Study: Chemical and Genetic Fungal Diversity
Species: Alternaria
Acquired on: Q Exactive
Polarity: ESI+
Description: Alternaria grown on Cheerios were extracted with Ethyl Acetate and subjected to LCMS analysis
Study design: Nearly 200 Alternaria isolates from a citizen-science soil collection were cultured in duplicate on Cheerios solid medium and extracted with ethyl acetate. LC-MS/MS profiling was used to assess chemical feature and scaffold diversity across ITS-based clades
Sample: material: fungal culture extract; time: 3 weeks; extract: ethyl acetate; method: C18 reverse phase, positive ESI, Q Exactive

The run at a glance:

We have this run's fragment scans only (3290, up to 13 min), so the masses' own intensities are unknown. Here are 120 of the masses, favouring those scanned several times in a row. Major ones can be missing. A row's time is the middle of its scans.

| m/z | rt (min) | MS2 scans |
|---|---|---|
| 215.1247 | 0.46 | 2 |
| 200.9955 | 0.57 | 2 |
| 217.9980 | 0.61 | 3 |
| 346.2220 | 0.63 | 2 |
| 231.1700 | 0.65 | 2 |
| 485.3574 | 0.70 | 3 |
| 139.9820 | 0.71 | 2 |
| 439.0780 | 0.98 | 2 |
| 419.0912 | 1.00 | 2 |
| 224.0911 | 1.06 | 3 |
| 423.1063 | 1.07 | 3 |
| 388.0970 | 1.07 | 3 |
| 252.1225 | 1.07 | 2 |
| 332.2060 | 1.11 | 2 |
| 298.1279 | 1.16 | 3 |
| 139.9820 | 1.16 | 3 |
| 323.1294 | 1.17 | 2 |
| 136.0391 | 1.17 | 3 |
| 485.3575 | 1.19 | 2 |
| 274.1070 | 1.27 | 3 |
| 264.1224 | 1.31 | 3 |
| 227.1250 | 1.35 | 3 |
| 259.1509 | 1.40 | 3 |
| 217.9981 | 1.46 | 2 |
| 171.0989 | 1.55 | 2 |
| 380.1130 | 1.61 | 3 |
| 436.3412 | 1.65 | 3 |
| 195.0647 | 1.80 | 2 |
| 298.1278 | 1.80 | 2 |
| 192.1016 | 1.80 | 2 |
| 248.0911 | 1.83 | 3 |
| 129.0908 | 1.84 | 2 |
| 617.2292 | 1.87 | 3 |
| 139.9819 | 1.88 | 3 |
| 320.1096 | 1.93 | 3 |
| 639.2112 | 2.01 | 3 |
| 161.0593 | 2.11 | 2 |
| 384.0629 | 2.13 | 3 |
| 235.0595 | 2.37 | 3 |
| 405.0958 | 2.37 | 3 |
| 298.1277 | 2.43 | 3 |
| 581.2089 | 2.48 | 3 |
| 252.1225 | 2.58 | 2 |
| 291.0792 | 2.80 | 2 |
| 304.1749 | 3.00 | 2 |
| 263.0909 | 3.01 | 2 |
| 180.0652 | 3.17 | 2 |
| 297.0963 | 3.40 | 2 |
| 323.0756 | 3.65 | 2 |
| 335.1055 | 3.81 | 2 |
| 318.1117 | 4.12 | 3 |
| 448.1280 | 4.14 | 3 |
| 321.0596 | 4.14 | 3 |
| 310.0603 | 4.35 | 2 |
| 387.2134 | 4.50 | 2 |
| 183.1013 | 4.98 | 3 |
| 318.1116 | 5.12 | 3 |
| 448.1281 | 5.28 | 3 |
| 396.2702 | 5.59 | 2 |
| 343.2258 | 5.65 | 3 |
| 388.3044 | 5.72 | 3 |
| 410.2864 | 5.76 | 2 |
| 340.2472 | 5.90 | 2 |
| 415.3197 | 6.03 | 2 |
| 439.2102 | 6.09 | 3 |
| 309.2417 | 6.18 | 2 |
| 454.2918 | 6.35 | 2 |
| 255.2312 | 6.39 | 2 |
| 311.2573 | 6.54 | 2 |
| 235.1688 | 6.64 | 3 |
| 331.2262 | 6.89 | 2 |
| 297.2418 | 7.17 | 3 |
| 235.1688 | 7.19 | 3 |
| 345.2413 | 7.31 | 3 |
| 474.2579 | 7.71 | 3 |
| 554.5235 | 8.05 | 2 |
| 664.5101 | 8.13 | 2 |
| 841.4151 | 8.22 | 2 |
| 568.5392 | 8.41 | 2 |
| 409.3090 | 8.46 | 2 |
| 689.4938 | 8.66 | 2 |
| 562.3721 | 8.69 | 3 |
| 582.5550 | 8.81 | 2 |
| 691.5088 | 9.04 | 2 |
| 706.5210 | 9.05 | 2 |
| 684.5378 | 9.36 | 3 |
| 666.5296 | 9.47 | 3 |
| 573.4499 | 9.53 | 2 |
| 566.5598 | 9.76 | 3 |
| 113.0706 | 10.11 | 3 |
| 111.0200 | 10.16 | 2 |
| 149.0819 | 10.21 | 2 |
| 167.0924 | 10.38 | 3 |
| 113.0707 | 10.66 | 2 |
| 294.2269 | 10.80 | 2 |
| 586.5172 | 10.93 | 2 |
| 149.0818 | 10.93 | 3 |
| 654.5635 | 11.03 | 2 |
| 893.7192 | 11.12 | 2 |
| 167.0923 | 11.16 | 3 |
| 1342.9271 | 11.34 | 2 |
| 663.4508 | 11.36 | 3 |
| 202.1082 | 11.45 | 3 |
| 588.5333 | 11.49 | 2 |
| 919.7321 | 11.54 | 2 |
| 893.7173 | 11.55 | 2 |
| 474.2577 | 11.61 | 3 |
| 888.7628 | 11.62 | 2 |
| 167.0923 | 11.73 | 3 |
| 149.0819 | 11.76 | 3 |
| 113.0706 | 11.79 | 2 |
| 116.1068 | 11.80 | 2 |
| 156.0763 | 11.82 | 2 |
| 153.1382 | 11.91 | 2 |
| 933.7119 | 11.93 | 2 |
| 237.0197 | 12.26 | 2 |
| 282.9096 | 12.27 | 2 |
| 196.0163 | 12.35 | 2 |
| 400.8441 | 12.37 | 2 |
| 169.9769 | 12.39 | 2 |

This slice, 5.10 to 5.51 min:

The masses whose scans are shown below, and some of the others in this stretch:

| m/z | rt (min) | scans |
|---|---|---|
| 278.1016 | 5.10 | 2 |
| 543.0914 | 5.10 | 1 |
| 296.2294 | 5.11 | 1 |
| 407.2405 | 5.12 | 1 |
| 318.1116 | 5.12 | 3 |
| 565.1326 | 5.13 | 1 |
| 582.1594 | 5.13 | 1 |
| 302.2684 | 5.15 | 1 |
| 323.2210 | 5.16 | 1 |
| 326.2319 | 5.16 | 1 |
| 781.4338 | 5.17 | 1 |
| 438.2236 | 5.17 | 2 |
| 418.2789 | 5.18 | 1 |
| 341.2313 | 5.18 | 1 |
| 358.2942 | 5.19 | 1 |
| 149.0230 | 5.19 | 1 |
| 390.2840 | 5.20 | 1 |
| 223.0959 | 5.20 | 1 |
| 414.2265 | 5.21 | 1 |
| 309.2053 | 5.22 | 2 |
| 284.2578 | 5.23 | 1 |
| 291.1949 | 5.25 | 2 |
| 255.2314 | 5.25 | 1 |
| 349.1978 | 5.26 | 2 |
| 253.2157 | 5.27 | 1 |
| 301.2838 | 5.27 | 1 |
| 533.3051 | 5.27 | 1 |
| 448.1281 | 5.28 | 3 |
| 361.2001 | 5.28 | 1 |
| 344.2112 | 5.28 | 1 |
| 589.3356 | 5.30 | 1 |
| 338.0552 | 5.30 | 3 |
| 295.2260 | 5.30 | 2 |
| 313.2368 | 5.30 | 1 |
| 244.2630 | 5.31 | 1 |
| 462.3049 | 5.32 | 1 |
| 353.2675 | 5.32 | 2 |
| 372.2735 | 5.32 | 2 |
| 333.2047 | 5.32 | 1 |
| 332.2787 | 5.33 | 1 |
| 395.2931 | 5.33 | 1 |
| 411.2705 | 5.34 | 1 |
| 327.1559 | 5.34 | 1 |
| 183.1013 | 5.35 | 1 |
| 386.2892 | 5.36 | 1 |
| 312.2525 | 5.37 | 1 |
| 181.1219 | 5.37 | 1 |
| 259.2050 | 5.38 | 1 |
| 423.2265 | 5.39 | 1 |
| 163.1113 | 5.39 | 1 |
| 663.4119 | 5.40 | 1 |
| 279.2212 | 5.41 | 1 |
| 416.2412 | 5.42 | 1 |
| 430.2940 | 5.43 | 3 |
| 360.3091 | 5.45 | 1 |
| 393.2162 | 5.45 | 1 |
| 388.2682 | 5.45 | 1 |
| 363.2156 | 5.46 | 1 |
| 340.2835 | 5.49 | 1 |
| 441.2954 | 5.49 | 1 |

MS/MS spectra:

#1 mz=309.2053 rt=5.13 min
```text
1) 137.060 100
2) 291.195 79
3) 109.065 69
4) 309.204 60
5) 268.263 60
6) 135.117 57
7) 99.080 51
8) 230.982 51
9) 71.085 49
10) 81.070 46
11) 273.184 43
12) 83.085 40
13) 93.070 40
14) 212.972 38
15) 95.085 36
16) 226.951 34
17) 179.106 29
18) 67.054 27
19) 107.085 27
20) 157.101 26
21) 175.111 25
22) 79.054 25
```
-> Best ion formula, uncertain: C18H29O4+.
Annotated peaks:
m/z 67.054 C5H7+
m/z 71.085 C5H11+
m/z 79.054 C6H7+
m/z 81.070 C6H9+
m/z 83.085 C6H11+
m/z 93.070 C7H9+
m/z 95.085 C7H11+
m/z 99.080 C6H11O+
m/z 107.085 C8H11+
m/z 109.065 C7H9O+
m/z 135.117 C10H15+
m/z 137.060 C8H9O2+
m/z 157.101 C12H13+
m/z 175.111 C12H15O+
m/z 179.106 C11H15O2+
m/z 273.184 C18H25O2+ (loss of 2 H2O)
m/z 291.195 C18H27O3+ (loss of H2O)
m/z 309.204 C18H29O4+ (precursor)

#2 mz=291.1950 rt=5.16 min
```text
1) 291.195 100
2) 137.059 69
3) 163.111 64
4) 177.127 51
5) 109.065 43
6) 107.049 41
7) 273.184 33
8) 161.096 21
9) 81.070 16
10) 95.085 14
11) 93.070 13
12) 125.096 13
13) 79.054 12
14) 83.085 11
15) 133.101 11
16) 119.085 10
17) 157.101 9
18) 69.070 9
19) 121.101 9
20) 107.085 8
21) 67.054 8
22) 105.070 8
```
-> The ion is C18H27O3+.
Annotated peaks:
m/z 67.054 C5H7+
m/z 69.070 C5H9+
m/z 79.054 C6H7+
m/z 81.070 C6H9+
m/z 83.085 C6H11+
m/z 93.070 C7H9+
m/z 95.085 C7H11+
m/z 105.070 C8H9+
m/z 107.049 C7H7O+
m/z 107.085 C8H11+
m/z 109.065 C7H9O+
m/z 119.085 C9H11+
m/z 125.096 C8H13O+
m/z 133.101 C10H13+
m/z 137.059 C8H9O2+
m/z 157.101 C12H13+
m/z 161.096 C11H13O+
m/z 163.111 C11H15O+
m/z 177.127 C12H17O+
m/z 273.184 C18H25O2+ (loss of H2O)
m/z 291.195 C18H27O3+ (precursor)

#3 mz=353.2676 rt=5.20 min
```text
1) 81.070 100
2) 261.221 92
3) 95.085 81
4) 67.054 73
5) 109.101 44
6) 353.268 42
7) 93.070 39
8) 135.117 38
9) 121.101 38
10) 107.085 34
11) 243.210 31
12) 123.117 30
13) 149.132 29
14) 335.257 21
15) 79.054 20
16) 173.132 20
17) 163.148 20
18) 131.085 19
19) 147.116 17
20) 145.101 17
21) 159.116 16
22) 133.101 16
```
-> [M+H]+ of MG 18:3, C21H36O4.
Annotated peaks:
m/z 67.054 C5H7+
m/z 79.054 C6H7+
m/z 81.070 C6H9+
m/z 93.070 C7H9+
m/z 95.085 C7H11+
m/z 107.085 C8H11+
m/z 109.101 C8H13+
m/z 123.117 C9H15+
m/z 131.085 C10H11+
m/z 133.101 C10H13+
m/z 135.117 C10H15+
m/z 145.101 C11H13+
m/z 147.116 C11H15+
m/z 149.132 C11H17+
m/z 159.116 C12H15+
m/z 163.148 C12H19+
m/z 173.132 C13H17+
m/z 243.210 C18H27+
m/z 261.221 C18H29O+ (loss of C3H8O3)
m/z 335.257 C21H35O3+ (loss of H2O)
m/z 353.268 C21H37O4+ (precursor)

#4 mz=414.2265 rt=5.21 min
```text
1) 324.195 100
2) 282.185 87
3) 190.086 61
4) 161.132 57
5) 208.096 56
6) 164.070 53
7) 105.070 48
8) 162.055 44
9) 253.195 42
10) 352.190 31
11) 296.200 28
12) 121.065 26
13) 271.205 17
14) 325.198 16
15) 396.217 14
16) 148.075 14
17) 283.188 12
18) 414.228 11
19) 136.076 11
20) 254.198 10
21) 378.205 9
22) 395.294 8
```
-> The ion is C24H32NO5+.
Annotated peaks:
m/z 105.070 C8H9+
m/z 121.065 C8H9O+
m/z 136.076 C8H10NO+
m/z 148.075 C9H10NO+
m/z 161.132 C12H17+
m/z 162.055 C9H8NO2+
m/z 164.070 C9H10NO2+
m/z 190.086 C11H12NO2+
m/z 208.096 C11H14NO3+
m/z 253.195 C19H25+
m/z 271.205 C19H27O+
m/z 282.185 C19H24NO+
m/z 296.200 C20H26NO+
m/z 324.195 C21H26NO2+ (loss of C3H6O3)
m/z 352.190 C22H26NO3+ (loss of C2H6O2)
m/z 378.205 C24H28NO3+ (loss of 2 H2O)
m/z 396.217 C24H30NO4+ (loss of H2O)
m/z 414.228 C24H32NO5+ (precursor)

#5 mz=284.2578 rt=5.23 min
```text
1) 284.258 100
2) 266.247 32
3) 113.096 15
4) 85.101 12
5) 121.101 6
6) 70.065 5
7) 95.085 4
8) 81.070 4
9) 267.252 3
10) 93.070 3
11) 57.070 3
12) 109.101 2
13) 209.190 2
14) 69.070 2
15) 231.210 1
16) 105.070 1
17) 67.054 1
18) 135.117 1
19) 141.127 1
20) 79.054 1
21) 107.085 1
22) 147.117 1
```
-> The ion is C17H34NO2+.
Annotated peaks:
m/z 57.070 C4H9+
m/z 67.054 C5H7+
m/z 69.070 C5H9+
m/z 70.065 C4H8N+
m/z 81.070 C6H9+
m/z 85.101 C6H13+
m/z 93.070 C7H9+
m/z 95.085 C7H11+
m/z 105.070 C8H9+
m/z 109.101 C8H13+
m/z 113.096 C7H13O+
m/z 135.117 C10H15+
m/z 209.190 C14H25O+ (loss of C3H9NO)
m/z 231.210 C17H27+ (loss of 2 H2O + NH3)
m/z 266.247 C17H32NO+ (loss of H2O)
m/z 284.258 C17H34NO2+ (precursor)

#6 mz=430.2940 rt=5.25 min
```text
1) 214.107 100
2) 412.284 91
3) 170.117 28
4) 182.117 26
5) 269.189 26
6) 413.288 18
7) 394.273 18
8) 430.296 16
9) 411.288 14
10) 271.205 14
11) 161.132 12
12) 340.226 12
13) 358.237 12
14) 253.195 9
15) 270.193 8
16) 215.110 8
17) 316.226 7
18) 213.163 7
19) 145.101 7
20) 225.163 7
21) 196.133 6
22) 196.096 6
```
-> C26H39NO4, [M+H]+: CC1CC(C)CC2C=CC(C3(C)OC3C)C(C(=O)c3c(O)c(C(C)CC)n(C)c3O)C12 or an isomer (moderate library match).
Annotated peaks:
m/z 145.101 C11H13+
m/z 161.132 C12H17+
m/z 170.117 C9H16NO2+
m/z 182.117 C10H16NO2+
m/z 196.096 C10H14NO3+
m/z 196.133 C11H18NO2+
m/z 213.163 C16H21+
m/z 214.107 C10H16NO4+
m/z 225.163 C17H21+
m/z 316.226 C20H30NO2+
m/z 340.226 C22H30NO2+ (loss of C4H10O2)
m/z 358.237 C22H32NO3+ (loss of C4H8O)
m/z 394.273 C26H36NO2+ (loss of 2 H2O)
m/z 412.284 C26H38NO3+ (loss of H2O)
m/z 430.296 C26H40NO4+ (precursor)

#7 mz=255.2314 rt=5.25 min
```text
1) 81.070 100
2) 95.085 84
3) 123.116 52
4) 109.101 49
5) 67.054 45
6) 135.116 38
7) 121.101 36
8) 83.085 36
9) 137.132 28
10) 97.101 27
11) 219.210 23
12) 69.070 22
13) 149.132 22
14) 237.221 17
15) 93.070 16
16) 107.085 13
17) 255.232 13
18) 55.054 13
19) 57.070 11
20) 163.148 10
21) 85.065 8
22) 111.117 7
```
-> The ion is C16H31O2+.
Annotated peaks:
m/z 55.054 C4H7+
m/z 57.070 C4H9+
m/z 67.054 C5H7+
m/z 69.070 C5H9+
m/z 81.070 C6H9+
m/z 83.085 C6H11+
m/z 85.065 C5H9O+
m/z 93.070 C7H9+
m/z 95.085 C7H11+
m/z 97.101 C7H13+
m/z 107.085 C8H11+
m/z 109.101 C8H13+
m/z 111.117 C8H15+
m/z 123.116 C9H15+
m/z 135.116 C10H15+
m/z 137.132 C10H17+
m/z 219.210 C16H27+ (loss of 2 H2O)
m/z 237.221 C16H29O+ (loss of H2O)
m/z 255.232 C16H31O2+ (precursor)

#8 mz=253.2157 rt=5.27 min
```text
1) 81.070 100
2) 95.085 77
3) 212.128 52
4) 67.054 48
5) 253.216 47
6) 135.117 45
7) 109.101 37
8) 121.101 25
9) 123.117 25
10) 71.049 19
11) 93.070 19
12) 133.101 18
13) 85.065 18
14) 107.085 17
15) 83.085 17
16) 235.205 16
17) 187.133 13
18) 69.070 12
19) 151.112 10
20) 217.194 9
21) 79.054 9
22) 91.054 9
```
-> The ion is C16H29O2+.
Annotated peaks:
m/z 67.054 C5H7+
m/z 69.070 C5H9+
m/z 71.049 C4H7O+
m/z 79.054 C6H7+
m/z 81.070 C6H9+
m/z 83.085 C6H11+
m/z 85.065 C5H9O+
m/z 91.054 C7H7+
m/z 93.070 C7H9+
m/z 95.085 C7H11+
m/z 107.085 C8H11+
m/z 109.101 C8H13+
m/z 123.117 C9H15+
m/z 133.101 C10H13+
m/z 135.117 C10H15+
m/z 151.112 C10H15O+
m/z 217.194 C16H25+ (loss of 2 H2O)
m/z 235.205 C16H27O+ (loss of H2O)
m/z 253.216 C16H29O2+ (precursor)

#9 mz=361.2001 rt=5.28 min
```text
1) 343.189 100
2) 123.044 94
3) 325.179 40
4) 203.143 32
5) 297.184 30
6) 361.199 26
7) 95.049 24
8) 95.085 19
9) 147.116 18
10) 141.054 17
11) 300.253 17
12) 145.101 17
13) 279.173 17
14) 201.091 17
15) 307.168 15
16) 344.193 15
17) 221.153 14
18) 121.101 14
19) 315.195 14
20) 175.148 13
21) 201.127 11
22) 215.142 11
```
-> The ion is C21H29O5+. Class: Prenol lipids.
Annotated peaks:
m/z 95.049 C6H7O+
m/z 95.085 C7H11+
m/z 123.044 C7H7O2+
m/z 141.054 C7H9O3+
m/z 145.101 C11H13+
m/z 147.116 C11H15+
m/z 175.148 C13H19+
m/z 201.091 C13H13O2+
m/z 201.127 C14H17O+
m/z 203.143 C14H19O+
m/z 215.142 C15H19O+
m/z 221.153 C14H21O2+
m/z 279.173 C20H23O+
m/z 297.184 C20H25O2+ (loss of CH2O2 + H2O)
m/z 307.168 C21H23O2+ (loss of 3 H2O)
m/z 315.195 C20H27O3+ (loss of CH2O2)
m/z 325.179 C21H25O3+ (loss of 2 H2O)
m/z 343.189 C21H27O4+ (loss of H2O)
m/z 361.199 C21H29O5+ (precursor)

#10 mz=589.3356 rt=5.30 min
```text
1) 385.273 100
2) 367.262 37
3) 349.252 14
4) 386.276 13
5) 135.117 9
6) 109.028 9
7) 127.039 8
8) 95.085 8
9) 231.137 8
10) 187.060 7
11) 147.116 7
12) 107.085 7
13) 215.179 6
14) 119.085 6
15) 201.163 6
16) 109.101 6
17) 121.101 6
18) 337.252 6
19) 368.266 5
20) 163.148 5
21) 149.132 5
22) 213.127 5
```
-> C33H49O9+; most likely C33H48O9 as [M+H]+. No structure assigned.
Annotated peaks:
m/z 95.085 C7H11+
m/z 107.085 C8H11+
m/z 109.028 C6H5O2+
m/z 109.101 C8H13+
m/z 119.085 C9H11+
m/z 127.039 C6H7O3+
m/z 135.117 C10H15+
m/z 147.116 C11H15+
m/z 149.132 C11H17+
m/z 163.148 C12H19+
m/z 187.060 C8H11O5+
m/z 201.163 C15H21+
m/z 213.127 C15H17O+
m/z 215.179 C16H23+
m/z 231.137 C15H19O2+
m/z 337.252 C24H33O+
m/z 349.252 C25H33O+
m/z 367.262 C25H35O2+
m/z 385.273 C25H37O3+

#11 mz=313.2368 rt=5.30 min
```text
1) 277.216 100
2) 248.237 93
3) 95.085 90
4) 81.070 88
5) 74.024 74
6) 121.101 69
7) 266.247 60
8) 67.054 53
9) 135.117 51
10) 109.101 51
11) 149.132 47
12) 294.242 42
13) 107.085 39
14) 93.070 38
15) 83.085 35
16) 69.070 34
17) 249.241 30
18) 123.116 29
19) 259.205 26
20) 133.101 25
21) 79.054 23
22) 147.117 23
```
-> The ion is C18H33O4+.
Annotated peaks:
m/z 67.054 C5H7+
m/z 69.070 C5H9+
m/z 79.054 C6H7+
m/z 81.070 C6H9+
m/z 83.085 C6H11+
m/z 93.070 C7H9+
m/z 95.085 C7H11+
m/z 107.085 C8H11+
m/z 109.101 C8H13+
m/z 123.116 C9H15+
m/z 133.101 C10H13+
m/z 135.117 C10H15+
m/z 147.117 C11H15+
m/z 149.132 C11H17+
m/z 259.205 C18H27O+ (loss of 3 H2O)
m/z 277.216 C18H29O2+ (loss of 2 H2O)

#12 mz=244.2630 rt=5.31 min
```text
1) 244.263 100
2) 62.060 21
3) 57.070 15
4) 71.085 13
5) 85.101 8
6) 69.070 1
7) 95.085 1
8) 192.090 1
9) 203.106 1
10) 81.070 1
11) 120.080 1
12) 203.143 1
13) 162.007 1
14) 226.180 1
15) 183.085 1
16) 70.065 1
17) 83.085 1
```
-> The ion is C15H34NO+.
Annotated peaks:
m/z 57.070 C4H9+
m/z 62.060 C2H8NO+
m/z 69.070 C5H9+
m/z 71.085 C5H11+
m/z 85.101 C6H13+
m/z 244.263 C15H34NO+ (precursor)

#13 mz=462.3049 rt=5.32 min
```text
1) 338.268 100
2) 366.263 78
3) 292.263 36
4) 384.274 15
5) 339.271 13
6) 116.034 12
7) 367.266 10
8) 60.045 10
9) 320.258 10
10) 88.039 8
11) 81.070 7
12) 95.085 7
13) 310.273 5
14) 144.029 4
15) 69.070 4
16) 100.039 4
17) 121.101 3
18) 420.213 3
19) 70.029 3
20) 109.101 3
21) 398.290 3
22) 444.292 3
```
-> Best formula C23H43NO8 as [M+H]+; not identified further.
Annotated peaks:
m/z 60.045 C2H6NO+
m/z 69.070 C5H9+
m/z 81.070 C6H9+
m/z 88.039 C3H6NO2+
m/z 95.085 C7H11+
m/z 116.034 C4H6NO3+
m/z 144.029 C5H6NO4+
m/z 292.263 C19H34NO+
m/z 310.273 C19H36NO2+
m/z 320.258 C20H34NO2+
m/z 338.268 C20H36NO3+
m/z 366.263 C21H36NO4+
m/z 384.274 C21H38NO5+ (loss of C2H6O3)

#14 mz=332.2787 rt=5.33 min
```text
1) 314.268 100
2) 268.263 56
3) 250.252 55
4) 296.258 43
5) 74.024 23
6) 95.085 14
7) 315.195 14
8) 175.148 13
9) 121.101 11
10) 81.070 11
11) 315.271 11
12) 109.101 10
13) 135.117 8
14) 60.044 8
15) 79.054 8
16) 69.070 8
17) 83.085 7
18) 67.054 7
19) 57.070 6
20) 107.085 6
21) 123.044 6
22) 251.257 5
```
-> C18H38NO4+; most likely C18H37NO4 as [M+H]+. No structure assigned. Class: Fatty Acyls.
Annotated peaks:
m/z 57.070 C4H9+
m/z 60.044 C2H6NO+
m/z 67.054 C5H7+
m/z 69.070 C5H9+
m/z 74.024 C2H4NO2+
m/z 79.054 C6H7+
m/z 81.070 C6H9+
m/z 83.085 C6H11+
m/z 95.085 C7H11+
m/z 107.085 C8H11+
m/z 109.101 C8H13+
m/z 123.044 C7H7O2+
m/z 135.117 C10H15+
m/z 175.148 C13H19+
m/z 250.252 C17H32N+
m/z 268.263 C17H34NO+ (loss of CH2O2 + H2O)
m/z 296.258 C18H34NO2+ (loss of 2 H2O)
m/z 314.268 C18H36NO3+ (loss of H2O)
Structure candidates for C18H37NO4 [M+H]+, most likely first:
Simplifungin, CCCCCCC(O)CCCCCCCCC(O)C(N)C(=O)O 0.10
CCCCCCCCCCCCCC(O)CC(O)C(N)C(=O)O (in silico) 0.03
not listed 0.87

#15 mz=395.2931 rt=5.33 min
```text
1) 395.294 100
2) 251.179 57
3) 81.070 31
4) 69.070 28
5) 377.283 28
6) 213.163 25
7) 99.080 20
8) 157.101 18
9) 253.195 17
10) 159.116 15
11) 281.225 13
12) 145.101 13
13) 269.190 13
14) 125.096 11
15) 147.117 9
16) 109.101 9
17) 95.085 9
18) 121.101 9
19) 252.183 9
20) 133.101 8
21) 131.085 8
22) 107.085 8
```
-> The ion is C27H39O2+.
Annotated peaks:
m/z 69.070 C5H9+
m/z 81.070 C6H9+
m/z 95.085 C7H11+
m/z 99.080 C6H11O+
m/z 107.085 C8H11+
m/z 109.101 C8H13+
m/z 125.096 C8H13O+
m/z 131.085 C10H11+
m/z 133.101 C10H13+
m/z 145.101 C11H13+
m/z 147.117 C11H15+
m/z 157.101 C12H13+
m/z 159.116 C12H15+
m/z 213.163 C16H21+
m/z 251.179 C19H23+
m/z 253.195 C19H25+
m/z 269.190 C19H25O+
m/z 281.225 C21H29+
m/z 377.283 C27H37O+ (loss of H2O)
m/z 395.294 C27H39O2+ (precursor)

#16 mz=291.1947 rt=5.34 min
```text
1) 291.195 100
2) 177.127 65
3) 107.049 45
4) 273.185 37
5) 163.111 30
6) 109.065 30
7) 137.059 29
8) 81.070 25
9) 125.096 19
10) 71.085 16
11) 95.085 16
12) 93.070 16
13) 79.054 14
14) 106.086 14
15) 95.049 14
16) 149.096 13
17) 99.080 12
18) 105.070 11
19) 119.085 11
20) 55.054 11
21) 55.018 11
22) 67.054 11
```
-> The ion is C18H27O3+.
Annotated peaks:
m/z 55.018 C3H3O+
m/z 55.054 C4H7+
m/z 67.054 C5H7+
m/z 71.085 C5H11+
m/z 79.054 C6H7+
m/z 81.070 C6H9+
m/z 93.070 C7H9+
m/z 95.049 C6H7O+
m/z 95.085 C7H11+
m/z 99.080 C6H11O+
m/z 105.070 C8H9+
m/z 107.049 C7H7O+
m/z 109.065 C7H9O+
m/z 119.085 C9H11+
m/z 125.096 C8H13O+
m/z 137.059 C8H9O2+
m/z 149.096 C10H13O+
m/z 163.111 C11H15O+
m/z 177.127 C12H17O+
m/z 273.185 C18H25O2+ (loss of H2O)
m/z 291.195 C18H27O3+ (precursor)

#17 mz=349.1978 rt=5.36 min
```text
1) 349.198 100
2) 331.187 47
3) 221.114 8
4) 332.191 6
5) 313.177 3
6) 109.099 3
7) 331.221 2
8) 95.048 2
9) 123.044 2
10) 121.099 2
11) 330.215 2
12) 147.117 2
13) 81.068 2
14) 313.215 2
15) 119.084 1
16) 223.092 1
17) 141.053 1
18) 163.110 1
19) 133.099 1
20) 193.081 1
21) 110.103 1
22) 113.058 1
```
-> C18H30NaO5+; most likely C18H30O5 as [M+Na]+. No structure assigned.
Annotated peaks:
m/z 95.048 C4H8NaO+
m/z 123.044 C7H7O2+
m/z 221.114 C11H18NaO3+
m/z 331.187 C18H28NaO4+ (loss of H2O)
m/z 349.198 C18H30NaO5+ (precursor)

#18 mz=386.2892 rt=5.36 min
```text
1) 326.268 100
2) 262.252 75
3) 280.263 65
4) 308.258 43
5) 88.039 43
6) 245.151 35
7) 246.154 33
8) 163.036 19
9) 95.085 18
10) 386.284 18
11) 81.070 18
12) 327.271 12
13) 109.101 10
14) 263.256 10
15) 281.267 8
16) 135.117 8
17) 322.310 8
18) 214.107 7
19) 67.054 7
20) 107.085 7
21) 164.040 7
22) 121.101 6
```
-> C21H40NO5+; most likely C21H39NO5 as [M+H]+. No structure assigned.
Annotated peaks:
m/z 67.054 C5H7+
m/z 81.070 C6H9+
m/z 88.039 C3H6NO2+
m/z 95.085 C7H11+
m/z 107.085 C8H11+
m/z 109.101 C8H13+
m/z 135.117 C10H15+
m/z 214.107 C10H16NO4+
m/z 262.252 C18H32N+
m/z 280.263 C18H34NO+
m/z 308.258 C19H34NO2+ (loss of C2H6O3)
m/z 326.268 C19H36NO3+ (loss of C2H4O2)

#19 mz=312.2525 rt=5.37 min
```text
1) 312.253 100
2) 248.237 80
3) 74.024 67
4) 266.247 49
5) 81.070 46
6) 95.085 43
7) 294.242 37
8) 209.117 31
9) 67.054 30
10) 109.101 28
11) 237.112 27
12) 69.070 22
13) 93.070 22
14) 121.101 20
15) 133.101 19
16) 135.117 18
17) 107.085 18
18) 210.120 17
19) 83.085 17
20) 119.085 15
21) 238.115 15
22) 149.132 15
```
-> The ion is C18H34NO3+.
Annotated peaks:
m/z 67.054 C5H7+
m/z 69.070 C5H9+
m/z 74.024 C2H4NO2+
m/z 81.070 C6H9+
m/z 83.085 C6H11+
m/z 93.070 C7H9+
m/z 95.085 C7H11+
m/z 107.085 C8H11+
m/z 109.101 C8H13+
m/z 119.085 C9H11+
m/z 133.101 C10H13+
m/z 135.117 C10H15+
m/z 149.132 C11H17+
m/z 248.237 C17H30N+ (loss of CH2O2 + H2O)
m/z 266.247 C17H32NO+ (loss of CH2O2)
m/z 294.242 C18H32NO2+ (loss of H2O)
m/z 312.253 C18H34NO3+ (precursor)

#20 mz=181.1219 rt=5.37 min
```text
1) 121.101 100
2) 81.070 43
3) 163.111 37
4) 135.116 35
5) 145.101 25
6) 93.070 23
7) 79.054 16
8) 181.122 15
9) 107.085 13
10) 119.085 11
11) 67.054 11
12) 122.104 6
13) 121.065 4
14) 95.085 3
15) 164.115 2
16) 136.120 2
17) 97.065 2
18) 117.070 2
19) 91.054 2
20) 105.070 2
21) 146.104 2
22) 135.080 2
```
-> C11H17O2+; most likely C11H16O2 as [M+H]+. No structure assigned.
Annotated peaks:
m/z 67.054 C5H7+
m/z 79.054 C6H7+
m/z 81.070 C6H9+
m/z 93.070 C7H9+ (loss of C4H8O2)
m/z 107.085 C8H11+ (loss of C3H6O2)
m/z 119.085 C9H11+ (loss of C2H6O2)
m/z 135.116 C10H15+ (loss of CH2O2)
m/z 145.101 C11H13+ (loss of 2 H2O)
m/z 163.111 C11H15O+ (loss of H2O)
m/z 181.122 C11H17O2+ (precursor)

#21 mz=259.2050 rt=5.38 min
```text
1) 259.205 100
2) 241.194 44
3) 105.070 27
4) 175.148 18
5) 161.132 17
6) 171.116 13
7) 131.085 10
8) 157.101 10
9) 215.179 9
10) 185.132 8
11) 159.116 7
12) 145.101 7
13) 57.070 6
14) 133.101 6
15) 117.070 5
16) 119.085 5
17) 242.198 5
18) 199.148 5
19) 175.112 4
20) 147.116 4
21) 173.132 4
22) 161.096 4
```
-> The ion is C18H27O+. Class: Fatty Acyls.
Annotated peaks:
m/z 57.070 C4H9+
m/z 105.070 C8H9+
m/z 117.070 C9H9+
m/z 119.085 C9H11+
m/z 131.085 C10H11+
m/z 133.101 C10H13+
m/z 145.101 C11H13+
m/z 147.116 C11H15+
m/z 157.101 C12H13+
m/z 159.116 C12H15+
m/z 161.096 C11H13O+ (loss of C7H14)
m/z 161.132 C12H17+ (loss of C6H10O)
m/z 171.116 C13H15+ (loss of C5H12O)
m/z 173.132 C13H17+ (loss of C5H10O)
m/z 175.112 C12H15O+ (loss of C6H12)
m/z 175.148 C13H19+ (loss of C5H8O)
m/z 185.132 C14H17+ (loss of C4H10O)
m/z 199.148 C15H19+ (loss of C3H8O)
m/z 215.179 C16H23+ (loss of C2H4O)
m/z 241.194 C18H25+ (loss of H2O)
m/z 259.205 C18H27O+ (precursor)

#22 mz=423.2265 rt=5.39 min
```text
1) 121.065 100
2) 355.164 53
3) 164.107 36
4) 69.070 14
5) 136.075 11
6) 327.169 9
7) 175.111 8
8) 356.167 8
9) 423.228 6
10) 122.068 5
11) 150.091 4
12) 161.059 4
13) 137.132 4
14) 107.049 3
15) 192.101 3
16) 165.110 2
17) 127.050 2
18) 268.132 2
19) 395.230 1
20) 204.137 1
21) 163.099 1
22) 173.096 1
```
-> Likely Alternarizine B, COc1ccc(CC2C(=O)NC(Cc3ccc(OCC=C(C)C)cc3)C(=O)N2C)cc1 or a close isomer (C25H30N2O4, [M+H]+). Class: Carboxylic acids and derivatives.
Annotated peaks:
m/z 69.070 C5H9+
m/z 121.065 C8H9O+
m/z 136.075 C8H10NO+
m/z 150.091 C9H12NO+
m/z 161.059 C10H9O2+
m/z 164.107 C10H14NO+
m/z 175.111 C12H15O+
m/z 327.169 C19H23N2O3+ (loss of C6H8O)
m/z 355.164 C20H23N2O4+ (loss of C5H8)
m/z 423.228 C25H31N2O4+ (precursor)

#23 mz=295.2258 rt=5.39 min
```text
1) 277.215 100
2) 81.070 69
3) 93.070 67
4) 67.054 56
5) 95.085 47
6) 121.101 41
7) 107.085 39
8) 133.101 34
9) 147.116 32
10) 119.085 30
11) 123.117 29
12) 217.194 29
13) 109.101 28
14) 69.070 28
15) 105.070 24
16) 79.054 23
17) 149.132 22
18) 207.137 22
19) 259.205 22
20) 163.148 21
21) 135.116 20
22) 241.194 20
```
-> The ion is C18H31O3+.
Annotated peaks:
m/z 67.054 C5H7+
m/z 69.070 C5H9+
m/z 79.054 C6H7+
m/z 81.070 C6H9+
m/z 93.070 C7H9+
m/z 95.085 C7H11+
m/z 105.070 C8H9+
m/z 107.085 C8H11+
m/z 109.101 C8H13+
m/z 119.085 C9H11+
m/z 123.117 C9H15+
m/z 133.101 C10H13+
m/z 135.116 C10H15+
m/z 147.116 C11H15+
m/z 149.132 C11H17+
m/z 163.148 C12H19+
m/z 207.137 C13H19O2+ (loss of C5H12O)
m/z 217.194 C16H25+ (loss of C2H6O3)
m/z 241.194 C18H25+ (loss of 3 H2O)
m/z 259.205 C18H27O+ (loss of 2 H2O)
m/z 277.215 C18H29O2+ (loss of H2O)

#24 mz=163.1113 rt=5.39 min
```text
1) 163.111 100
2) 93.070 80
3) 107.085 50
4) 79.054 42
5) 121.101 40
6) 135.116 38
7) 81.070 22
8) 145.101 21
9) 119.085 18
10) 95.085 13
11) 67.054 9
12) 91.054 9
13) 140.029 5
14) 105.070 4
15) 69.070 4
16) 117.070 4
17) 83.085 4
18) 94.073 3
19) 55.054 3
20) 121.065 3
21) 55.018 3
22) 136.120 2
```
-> Comes out with scan 20, and together they fit one molecule, C11H16O2, as [M+H]+ there and [M+H-H2O]+ here. That would make the ion C11H15O+.
Annotated peaks:
m/z 67.054 C5H7+ (loss of C6H8O)
m/z 69.070 C5H9+ (loss of C6H6O)
m/z 79.054 C6H7+ (loss of C5H8O)
m/z 81.070 C6H9+ (loss of C5H6O)
m/z 83.085 C6H11+ (loss of C5H4O)
m/z 91.054 C7H7+ (loss of C4H8O)
m/z 93.070 C7H9+ (loss of C4H6O)
m/z 95.085 C7H11+ (loss of C4H4O)
m/z 105.070 C8H9+ (loss of C3H6O)
m/z 107.085 C8H11+ (loss of C3H4O)
m/z 117.070 C9H9+ (loss of C2H6O)
m/z 119.085 C9H11+ (loss of C2H4O)
m/z 135.116 C10H15+ (loss of CO)
m/z 145.101 C11H13+ (loss of H2O)
m/z 163.111 C11H15O+ (precursor)

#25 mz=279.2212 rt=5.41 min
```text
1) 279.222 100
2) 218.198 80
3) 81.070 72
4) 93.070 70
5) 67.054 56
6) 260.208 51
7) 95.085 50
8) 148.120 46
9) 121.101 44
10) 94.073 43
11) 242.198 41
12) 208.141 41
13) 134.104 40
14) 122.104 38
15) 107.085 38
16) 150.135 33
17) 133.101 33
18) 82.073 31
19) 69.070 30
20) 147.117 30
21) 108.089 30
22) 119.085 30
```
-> Low-mass fragments fit 69.070 C5H9+, 67.054 C5H7+.

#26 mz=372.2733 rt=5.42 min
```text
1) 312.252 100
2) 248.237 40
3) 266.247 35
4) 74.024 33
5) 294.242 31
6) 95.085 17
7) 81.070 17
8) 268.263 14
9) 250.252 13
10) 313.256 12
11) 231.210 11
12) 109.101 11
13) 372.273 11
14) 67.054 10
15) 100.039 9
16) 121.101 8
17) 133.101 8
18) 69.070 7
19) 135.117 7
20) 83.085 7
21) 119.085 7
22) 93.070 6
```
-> The ion is C20H38NO5+.
Annotated peaks:
m/z 67.054 C5H7+
m/z 69.070 C5H9+
m/z 74.024 C2H4NO2+
m/z 81.070 C6H9+
m/z 83.085 C6H11+
m/z 93.070 C7H9+
m/z 95.085 C7H11+
m/z 100.039 C4H6NO2+
m/z 109.101 C8H13+
m/z 119.085 C9H11+
m/z 133.101 C10H13+
m/z 135.117 C10H15+
m/z 231.210 C17H27+
m/z 248.237 C17H30N+
m/z 250.252 C17H32N+
m/z 266.247 C17H32NO+
m/z 268.263 C17H34NO+
m/z 294.242 C18H32NO2+ (loss of C2H6O3)
m/z 312.252 C18H34NO3+ (loss of C2H4O2)
m/z 372.273 C20H38NO5+ (precursor)

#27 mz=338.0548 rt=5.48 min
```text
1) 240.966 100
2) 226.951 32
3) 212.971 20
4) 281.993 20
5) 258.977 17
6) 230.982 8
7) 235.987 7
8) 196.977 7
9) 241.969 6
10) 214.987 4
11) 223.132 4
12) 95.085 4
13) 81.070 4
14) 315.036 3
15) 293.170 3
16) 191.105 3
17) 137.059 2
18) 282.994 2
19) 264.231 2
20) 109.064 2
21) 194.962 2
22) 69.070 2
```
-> Likely inorganic or metal-containing ion.

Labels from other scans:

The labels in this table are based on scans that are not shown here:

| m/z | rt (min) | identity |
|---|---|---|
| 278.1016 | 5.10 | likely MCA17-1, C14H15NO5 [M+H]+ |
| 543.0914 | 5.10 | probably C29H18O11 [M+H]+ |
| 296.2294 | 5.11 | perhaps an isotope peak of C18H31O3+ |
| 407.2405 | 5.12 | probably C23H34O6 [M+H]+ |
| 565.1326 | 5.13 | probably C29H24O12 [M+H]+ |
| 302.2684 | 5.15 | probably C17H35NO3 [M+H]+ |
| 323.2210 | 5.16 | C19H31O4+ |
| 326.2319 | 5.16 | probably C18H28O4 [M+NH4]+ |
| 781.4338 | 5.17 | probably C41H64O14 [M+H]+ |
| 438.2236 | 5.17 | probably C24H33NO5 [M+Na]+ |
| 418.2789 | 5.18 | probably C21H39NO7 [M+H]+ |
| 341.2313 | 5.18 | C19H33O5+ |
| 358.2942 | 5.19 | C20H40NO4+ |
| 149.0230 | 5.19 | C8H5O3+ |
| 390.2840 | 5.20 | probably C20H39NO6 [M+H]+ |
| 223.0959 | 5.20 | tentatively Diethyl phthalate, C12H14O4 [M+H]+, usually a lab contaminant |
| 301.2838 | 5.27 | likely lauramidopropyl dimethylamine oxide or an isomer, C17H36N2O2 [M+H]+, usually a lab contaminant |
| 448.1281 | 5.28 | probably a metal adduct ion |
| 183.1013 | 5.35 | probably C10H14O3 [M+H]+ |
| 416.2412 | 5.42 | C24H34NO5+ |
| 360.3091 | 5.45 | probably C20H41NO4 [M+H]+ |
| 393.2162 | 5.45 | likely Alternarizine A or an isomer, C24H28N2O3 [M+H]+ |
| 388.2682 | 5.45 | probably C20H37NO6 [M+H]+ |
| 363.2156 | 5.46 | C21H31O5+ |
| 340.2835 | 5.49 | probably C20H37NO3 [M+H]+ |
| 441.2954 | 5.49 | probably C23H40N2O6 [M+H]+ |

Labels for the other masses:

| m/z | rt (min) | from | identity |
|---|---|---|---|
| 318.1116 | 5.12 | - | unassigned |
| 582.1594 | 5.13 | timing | probably [M+NH4]+ of the molecule that gives 565.1326 (C29H24O12) |
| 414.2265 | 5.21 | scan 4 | C24H32NO5+ |
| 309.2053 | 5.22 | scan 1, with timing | probably [M+H]+ of the molecule that gives 326.2319 (C18H28O4) |
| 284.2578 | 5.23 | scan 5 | C17H34NO2+ |
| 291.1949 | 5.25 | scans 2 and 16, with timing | probably [M+H-H2O]+ of the molecule that gives 326.2319 (C18H28O4) |
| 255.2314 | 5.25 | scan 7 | C16H31O2+ |
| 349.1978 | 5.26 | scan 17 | probably C18H30O5 [M+Na]+ |
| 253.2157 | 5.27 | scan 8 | C16H29O2+ |
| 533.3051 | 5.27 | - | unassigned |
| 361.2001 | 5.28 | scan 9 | C21H29O5+ |
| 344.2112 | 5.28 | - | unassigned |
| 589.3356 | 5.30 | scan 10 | probably C33H48O9 [M+H]+ |
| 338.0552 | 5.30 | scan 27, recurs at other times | probably an inorganic or metal-containing ion (perhaps background, or a peak's tail) |
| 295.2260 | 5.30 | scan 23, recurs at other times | C18H31O3+ (perhaps background, or a peak's tail) |
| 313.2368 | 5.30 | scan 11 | C18H33O4+ |
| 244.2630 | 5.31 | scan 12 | C15H34NO+ |
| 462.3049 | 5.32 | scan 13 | probably C23H43NO8 [M+H]+ |
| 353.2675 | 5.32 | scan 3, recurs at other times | MG 18:3, C21H36O4 [M+H]+ (perhaps background, or a peak's tail) |
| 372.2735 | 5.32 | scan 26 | C20H38NO5+ |
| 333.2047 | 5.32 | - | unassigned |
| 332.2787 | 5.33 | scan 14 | probably C18H37NO4 [M+H]+ |
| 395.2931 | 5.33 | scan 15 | C27H39O2+ |
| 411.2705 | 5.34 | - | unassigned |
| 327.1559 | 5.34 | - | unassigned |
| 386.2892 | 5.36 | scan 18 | probably C21H39NO5 [M+H]+ |
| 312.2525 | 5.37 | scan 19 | C18H34NO3+ |
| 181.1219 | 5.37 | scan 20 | probably C11H16O2 [M+H]+ |
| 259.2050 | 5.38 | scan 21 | C18H27O+ |
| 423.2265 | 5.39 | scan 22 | likely Alternarizine B or an isomer, C25H30N2O4 [M+H]+ |
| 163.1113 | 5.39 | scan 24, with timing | probably [M+H-H2O]+ of the molecule that gives 181.1219 (C11H16O2) |
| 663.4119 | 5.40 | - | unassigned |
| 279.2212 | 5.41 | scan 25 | unassigned |
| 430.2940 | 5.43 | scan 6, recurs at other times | tentatively CCC(C)c1c(O)c(C(=O)C2C3C(C)CC(C)CC3C=CC2C2(C)OC2C)c(O)n1C or an isomer, C26H39NO4 [M+H]+ (perhaps background, or a peak's tail) |

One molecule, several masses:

- At 5.13 min, 2 masses probably come from one molecule, C29H24O12: 565.1326 [M+H]+ and 582.1594 [M+NH4]+.
- At 5.16 min, 3 masses probably come from one molecule, C18H28O4: 326.2319 [M+NH4]+, 309.2053 [M+H]+ and 291.1949 [M+H-H2O]+.
- At 5.37 min, 2 masses probably come from one molecule, C11H16O2: 181.1219 [M+H]+ and 163.1113 [M+H-H2O]+.